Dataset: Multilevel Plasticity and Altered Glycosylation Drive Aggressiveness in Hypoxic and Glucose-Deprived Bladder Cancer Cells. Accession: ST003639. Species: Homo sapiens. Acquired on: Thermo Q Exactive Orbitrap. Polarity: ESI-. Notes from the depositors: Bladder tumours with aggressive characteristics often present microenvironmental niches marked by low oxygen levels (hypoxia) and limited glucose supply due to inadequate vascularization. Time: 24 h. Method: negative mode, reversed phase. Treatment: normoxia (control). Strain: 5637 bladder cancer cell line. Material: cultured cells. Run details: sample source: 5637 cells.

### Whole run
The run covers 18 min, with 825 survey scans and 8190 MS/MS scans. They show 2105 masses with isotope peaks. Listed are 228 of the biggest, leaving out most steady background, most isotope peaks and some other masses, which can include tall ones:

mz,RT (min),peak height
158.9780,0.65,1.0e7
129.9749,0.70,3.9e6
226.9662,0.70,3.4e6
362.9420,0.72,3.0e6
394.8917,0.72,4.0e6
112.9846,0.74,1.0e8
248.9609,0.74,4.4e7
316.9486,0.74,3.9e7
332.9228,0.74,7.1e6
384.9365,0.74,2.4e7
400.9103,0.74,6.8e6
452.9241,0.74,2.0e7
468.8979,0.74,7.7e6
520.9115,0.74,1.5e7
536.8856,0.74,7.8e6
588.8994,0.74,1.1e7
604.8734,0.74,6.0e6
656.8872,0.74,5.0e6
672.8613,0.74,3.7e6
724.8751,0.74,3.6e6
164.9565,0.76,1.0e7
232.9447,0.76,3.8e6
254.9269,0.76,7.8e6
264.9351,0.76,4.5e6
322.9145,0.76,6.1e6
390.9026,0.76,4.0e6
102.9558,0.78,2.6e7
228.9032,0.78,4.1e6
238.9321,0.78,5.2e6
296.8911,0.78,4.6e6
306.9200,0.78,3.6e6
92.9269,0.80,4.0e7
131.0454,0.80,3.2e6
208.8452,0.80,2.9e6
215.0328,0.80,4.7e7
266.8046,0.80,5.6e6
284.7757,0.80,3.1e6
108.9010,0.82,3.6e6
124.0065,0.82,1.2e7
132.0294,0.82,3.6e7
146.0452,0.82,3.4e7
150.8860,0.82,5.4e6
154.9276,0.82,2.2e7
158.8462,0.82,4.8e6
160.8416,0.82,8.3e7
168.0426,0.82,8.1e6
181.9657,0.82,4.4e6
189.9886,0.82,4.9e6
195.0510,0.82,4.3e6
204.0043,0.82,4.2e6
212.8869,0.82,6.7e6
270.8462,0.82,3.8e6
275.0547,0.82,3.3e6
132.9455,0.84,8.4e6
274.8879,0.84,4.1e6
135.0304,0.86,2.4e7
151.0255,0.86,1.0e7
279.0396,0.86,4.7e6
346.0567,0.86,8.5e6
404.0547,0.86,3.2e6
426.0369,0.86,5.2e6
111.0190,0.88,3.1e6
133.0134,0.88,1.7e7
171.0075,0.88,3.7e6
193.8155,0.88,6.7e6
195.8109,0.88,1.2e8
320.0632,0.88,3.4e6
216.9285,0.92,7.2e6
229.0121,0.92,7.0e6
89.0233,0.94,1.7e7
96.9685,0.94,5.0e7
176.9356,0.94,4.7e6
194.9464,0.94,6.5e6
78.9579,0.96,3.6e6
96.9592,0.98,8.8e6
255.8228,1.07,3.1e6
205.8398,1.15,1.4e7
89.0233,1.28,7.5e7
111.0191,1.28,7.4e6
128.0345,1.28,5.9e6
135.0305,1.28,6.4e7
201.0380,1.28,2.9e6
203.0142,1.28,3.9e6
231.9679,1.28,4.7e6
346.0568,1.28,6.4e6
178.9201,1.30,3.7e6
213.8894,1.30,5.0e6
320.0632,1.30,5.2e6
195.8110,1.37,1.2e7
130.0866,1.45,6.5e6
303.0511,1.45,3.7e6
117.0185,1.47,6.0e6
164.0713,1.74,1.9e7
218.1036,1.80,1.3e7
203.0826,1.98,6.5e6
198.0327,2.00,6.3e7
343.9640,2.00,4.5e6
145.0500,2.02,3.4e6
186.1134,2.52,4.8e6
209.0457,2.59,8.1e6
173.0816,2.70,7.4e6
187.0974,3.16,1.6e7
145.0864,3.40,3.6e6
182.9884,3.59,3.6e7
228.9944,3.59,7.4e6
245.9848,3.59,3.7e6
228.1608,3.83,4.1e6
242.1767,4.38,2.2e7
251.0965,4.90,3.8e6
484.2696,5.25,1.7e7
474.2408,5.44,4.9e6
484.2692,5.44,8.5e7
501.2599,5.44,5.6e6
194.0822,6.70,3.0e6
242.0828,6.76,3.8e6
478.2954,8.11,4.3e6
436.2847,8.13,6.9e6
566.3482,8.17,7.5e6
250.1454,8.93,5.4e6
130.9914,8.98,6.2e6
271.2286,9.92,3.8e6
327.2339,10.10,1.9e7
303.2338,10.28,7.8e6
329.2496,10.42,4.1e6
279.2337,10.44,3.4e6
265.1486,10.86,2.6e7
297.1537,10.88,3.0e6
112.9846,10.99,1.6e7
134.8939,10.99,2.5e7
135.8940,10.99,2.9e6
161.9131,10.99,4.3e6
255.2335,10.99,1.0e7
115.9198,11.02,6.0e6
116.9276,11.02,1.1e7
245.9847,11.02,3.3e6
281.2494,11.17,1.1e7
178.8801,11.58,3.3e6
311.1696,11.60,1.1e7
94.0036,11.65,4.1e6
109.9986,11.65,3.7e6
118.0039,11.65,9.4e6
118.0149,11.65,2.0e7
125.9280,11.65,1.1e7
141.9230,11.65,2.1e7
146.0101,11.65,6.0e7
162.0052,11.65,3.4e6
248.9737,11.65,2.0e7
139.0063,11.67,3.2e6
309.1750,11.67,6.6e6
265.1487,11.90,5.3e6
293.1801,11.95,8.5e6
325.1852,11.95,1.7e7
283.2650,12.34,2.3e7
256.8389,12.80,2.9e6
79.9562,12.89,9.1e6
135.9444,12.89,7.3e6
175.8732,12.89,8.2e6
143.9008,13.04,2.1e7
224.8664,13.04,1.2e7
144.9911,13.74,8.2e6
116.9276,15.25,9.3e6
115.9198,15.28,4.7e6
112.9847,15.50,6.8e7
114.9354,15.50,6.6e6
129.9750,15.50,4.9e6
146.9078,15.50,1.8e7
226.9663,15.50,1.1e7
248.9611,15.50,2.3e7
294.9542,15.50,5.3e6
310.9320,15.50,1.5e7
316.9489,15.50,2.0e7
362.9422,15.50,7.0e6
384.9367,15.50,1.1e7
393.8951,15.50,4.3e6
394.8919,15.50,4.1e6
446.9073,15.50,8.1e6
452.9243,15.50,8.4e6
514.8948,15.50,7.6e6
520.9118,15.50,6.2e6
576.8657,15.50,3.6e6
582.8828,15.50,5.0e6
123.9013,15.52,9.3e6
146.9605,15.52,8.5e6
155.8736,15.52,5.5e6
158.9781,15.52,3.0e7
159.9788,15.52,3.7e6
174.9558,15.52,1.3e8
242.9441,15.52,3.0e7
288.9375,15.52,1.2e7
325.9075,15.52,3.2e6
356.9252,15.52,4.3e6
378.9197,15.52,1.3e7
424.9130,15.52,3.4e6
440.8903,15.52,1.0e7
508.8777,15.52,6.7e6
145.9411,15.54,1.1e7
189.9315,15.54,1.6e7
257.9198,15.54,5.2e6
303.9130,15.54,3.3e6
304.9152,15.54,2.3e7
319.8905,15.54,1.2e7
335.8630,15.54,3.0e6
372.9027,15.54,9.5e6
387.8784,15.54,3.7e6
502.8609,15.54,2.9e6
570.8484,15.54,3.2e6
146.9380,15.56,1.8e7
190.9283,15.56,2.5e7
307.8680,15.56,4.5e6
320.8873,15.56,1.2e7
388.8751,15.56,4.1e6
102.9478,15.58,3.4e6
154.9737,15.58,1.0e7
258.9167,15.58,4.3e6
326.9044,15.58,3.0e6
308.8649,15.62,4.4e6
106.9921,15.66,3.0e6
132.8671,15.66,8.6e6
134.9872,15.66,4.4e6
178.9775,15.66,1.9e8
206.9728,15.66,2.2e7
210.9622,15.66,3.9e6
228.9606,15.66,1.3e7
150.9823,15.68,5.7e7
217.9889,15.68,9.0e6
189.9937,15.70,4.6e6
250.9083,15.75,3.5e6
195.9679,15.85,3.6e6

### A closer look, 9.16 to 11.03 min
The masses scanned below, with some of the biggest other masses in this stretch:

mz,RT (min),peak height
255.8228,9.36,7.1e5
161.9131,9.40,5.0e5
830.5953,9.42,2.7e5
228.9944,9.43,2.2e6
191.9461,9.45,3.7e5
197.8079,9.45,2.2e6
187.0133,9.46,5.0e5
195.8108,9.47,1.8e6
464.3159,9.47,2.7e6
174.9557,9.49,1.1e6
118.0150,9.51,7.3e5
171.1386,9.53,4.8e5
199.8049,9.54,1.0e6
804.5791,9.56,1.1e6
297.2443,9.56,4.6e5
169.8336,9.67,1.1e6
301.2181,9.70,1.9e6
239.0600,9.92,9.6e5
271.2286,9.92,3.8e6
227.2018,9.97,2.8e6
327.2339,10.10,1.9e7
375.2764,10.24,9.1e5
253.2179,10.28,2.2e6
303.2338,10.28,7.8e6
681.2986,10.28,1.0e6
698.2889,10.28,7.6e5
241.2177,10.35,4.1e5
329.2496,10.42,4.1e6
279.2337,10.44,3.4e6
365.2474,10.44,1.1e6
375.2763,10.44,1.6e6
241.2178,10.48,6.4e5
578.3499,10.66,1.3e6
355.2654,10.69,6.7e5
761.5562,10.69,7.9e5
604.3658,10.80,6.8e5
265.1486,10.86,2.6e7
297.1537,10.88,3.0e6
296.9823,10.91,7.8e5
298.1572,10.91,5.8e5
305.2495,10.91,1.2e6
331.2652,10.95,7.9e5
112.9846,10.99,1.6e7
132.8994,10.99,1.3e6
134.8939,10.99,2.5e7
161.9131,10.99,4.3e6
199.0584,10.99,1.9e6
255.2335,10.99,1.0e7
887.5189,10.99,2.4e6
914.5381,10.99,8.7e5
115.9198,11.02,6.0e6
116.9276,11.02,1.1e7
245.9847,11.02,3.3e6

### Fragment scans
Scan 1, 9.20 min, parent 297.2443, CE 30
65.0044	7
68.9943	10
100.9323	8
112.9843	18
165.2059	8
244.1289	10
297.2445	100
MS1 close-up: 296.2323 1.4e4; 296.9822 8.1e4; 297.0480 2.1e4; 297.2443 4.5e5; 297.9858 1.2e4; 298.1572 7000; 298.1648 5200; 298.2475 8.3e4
Ion formula probably C18H33O3-. A better scan would help confirm this.

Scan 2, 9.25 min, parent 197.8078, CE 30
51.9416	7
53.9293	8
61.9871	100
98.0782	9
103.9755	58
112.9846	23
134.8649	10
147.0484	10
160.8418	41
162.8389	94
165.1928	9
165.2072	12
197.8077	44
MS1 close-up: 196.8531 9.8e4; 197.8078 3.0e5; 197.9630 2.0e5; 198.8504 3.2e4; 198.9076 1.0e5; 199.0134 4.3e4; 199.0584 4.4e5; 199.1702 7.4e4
Reads as inorganic or metal-containing ion.

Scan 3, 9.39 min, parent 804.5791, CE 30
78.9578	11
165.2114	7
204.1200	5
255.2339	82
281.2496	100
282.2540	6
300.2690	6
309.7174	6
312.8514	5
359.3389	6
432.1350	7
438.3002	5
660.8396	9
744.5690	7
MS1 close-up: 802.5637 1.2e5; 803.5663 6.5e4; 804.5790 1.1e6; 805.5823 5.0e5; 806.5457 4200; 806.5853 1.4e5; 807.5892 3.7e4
Probably PC 34:1, C42H82NO8P, as [M+HCOO]-.
Annotated peaks:
  438.3002: C21H45NO6P-
  281.2496: C18H33O2-
  255.2339: C16H31O2-

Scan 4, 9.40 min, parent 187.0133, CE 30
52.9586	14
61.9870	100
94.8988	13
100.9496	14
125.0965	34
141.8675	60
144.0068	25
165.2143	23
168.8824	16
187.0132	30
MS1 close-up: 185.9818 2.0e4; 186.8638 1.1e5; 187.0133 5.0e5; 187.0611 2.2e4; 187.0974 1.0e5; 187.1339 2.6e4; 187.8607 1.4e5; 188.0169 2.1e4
Reads as inorganic or metal-containing ion.

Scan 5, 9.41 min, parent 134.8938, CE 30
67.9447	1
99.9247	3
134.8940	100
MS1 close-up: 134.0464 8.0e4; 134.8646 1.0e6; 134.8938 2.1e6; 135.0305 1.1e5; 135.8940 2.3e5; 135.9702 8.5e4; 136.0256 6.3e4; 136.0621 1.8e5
Reads as inorganic or metal-containing ion. A better scan would help confirm this.

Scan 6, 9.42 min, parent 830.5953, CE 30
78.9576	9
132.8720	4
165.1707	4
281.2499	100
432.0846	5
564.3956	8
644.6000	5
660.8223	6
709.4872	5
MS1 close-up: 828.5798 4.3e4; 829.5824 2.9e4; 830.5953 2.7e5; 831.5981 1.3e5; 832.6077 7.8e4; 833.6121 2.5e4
Likely formula C44H84NO8P ([M+HCOO]-, ion C45H85NO10P-). A better scan would help confirm this.
Annotated peaks:
  644.6000: C42H78NO3- (C3H7O7P lost)
  281.2499: C18H33O2-

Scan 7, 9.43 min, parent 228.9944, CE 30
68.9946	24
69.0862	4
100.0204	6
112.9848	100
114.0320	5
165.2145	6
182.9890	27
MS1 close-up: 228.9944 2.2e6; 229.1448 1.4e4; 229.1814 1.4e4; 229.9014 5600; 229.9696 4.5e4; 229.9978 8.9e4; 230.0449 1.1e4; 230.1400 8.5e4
Ion formula C4H3F6O4-; adduct and structure open. Another ion of the same compound would help confirm this.

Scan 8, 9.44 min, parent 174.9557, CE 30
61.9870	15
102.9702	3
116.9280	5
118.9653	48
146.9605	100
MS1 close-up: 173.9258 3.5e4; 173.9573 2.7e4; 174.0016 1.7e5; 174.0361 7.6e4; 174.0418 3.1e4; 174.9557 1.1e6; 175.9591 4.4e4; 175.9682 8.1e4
Reads as inorganic or metal-containing ion.

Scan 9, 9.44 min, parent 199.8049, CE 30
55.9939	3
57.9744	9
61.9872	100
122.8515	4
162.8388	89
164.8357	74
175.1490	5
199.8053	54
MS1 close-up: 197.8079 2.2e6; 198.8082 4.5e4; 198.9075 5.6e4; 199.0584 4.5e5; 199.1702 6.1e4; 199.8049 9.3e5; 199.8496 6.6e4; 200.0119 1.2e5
Reads as inorganic or metal-containing ion.

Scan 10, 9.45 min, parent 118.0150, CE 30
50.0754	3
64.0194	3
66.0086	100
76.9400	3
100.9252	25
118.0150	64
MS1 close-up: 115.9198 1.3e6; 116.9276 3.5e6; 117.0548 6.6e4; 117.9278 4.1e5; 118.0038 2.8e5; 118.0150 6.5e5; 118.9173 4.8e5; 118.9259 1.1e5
Ion formula C3H4NO4-; adduct and structure open. A better scan would help confirm this. The spectrum may be mixed.

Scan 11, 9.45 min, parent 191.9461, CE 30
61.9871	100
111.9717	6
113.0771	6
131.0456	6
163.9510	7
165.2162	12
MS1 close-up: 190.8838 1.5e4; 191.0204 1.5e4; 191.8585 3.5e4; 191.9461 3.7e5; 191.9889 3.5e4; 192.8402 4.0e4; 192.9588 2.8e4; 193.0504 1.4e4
Reads as inorganic or metal-containing ion.

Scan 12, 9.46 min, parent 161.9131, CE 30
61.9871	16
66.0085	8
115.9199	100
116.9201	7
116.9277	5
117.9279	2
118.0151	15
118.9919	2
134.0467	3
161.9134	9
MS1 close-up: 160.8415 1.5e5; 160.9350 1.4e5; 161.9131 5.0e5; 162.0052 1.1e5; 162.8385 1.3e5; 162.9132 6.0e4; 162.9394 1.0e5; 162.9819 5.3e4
Reads as inorganic or metal-containing ion.

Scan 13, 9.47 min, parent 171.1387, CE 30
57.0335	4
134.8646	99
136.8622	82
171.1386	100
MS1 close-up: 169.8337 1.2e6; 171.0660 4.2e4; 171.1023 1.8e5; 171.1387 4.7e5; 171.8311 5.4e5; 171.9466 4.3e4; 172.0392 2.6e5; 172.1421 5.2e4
Ion formula probably C10H19O2-. Some main peaks are unassigned, so the spectrum may be mixed. The spectrum may be mixed.

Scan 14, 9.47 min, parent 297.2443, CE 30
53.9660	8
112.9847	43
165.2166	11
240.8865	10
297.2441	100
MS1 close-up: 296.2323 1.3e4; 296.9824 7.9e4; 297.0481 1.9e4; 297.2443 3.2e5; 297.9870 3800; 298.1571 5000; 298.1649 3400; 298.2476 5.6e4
Ion formula probably C18H33O3-.

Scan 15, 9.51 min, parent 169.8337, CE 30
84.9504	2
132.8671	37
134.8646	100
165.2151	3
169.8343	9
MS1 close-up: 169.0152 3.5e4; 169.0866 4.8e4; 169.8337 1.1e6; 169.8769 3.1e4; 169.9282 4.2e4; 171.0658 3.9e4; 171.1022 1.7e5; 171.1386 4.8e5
Reads as inorganic or metal-containing ion.

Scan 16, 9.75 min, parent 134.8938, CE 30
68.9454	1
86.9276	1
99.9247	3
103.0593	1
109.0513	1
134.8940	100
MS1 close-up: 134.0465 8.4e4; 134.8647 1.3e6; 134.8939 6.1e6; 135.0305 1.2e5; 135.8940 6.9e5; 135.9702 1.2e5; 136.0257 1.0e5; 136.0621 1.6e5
Reads as inorganic or metal-containing ion.

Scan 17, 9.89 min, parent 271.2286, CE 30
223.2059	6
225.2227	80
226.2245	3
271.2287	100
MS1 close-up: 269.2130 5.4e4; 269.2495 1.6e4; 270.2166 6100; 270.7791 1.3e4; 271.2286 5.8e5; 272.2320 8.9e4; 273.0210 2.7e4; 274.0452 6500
Ion formula C16H31O3-; adduct and structure open. Likely class: Fatty Acyls.
Annotated peaks:
  271.2287: precursor
  225.2227: C15H29O- (CH2O2 lost)

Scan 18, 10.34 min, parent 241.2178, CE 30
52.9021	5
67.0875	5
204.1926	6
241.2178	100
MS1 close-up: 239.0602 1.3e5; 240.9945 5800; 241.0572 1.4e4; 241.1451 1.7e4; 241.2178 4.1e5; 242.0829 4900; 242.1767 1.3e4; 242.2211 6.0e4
Ion formula probably C15H29O2-.

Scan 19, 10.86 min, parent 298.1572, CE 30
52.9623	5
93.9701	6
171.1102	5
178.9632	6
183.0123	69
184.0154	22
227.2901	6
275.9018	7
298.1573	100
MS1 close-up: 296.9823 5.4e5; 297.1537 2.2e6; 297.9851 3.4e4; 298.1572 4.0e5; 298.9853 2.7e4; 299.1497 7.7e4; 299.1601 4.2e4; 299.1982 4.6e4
Likely formula C16H26O3S ([M-H]-, ion C16H25O3S-). Likely class: Benzene and substituted derivatives. The selected precursor is its M+1 isotope peak.

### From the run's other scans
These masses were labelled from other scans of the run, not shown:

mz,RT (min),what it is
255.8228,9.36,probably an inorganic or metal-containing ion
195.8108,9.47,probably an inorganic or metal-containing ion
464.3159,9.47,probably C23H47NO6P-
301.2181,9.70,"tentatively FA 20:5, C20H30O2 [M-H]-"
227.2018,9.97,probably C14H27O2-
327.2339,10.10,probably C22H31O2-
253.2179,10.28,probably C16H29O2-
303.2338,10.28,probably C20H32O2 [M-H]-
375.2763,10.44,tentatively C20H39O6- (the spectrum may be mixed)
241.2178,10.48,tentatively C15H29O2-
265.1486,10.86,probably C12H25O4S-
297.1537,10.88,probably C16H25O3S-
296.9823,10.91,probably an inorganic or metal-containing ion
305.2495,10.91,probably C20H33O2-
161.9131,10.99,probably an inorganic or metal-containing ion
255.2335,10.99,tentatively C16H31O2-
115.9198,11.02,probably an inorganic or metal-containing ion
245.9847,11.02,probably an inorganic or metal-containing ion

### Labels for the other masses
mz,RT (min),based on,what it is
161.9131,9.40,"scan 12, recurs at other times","probably an inorganic or metal-containing ion (perhaps background, or a peak's tail)"
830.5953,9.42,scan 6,probably C44H84NO8P [M+HCOO]-
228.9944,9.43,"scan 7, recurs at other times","probably C4H3F6O4- (perhaps background, or a peak's tail)"
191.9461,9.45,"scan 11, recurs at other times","probably an inorganic or metal-containing ion (perhaps background, or a peak's tail)"
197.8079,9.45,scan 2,probably an inorganic or metal-containing ion
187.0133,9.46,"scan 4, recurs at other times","probably an inorganic or metal-containing ion (perhaps background, or a peak's tail)"
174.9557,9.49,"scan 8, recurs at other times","probably an inorganic or metal-containing ion (perhaps background, or a peak's tail)"
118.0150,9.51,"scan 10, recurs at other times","probably C3H4NO4- (the spectrum may be mixed) (perhaps background, or a peak's tail)"
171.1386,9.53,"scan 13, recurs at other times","tentatively C10H19O2- (the spectrum may be mixed) (perhaps background, or a peak's tail)"
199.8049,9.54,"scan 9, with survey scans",probably an isotope peak of 197.8079
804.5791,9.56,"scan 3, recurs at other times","likely PC 34:1, C42H82NO8P [M+HCOO]- (perhaps background, or a peak's tail)"
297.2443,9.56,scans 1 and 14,tentatively C18H33O3-
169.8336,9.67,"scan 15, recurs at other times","probably an inorganic or metal-containing ion (perhaps background, or a peak's tail)"
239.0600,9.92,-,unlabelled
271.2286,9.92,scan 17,C16H31O3-
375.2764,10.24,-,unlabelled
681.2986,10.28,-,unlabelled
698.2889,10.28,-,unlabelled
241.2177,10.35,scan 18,tentatively C15H29O2-
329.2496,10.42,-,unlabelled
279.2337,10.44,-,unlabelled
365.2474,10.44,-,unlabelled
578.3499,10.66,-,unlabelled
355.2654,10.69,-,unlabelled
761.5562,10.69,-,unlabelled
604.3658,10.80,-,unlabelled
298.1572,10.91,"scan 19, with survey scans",probably an isotope peak of 297.1537
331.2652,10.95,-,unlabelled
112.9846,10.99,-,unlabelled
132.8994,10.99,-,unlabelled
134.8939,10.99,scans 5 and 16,probably an inorganic or metal-containing ion
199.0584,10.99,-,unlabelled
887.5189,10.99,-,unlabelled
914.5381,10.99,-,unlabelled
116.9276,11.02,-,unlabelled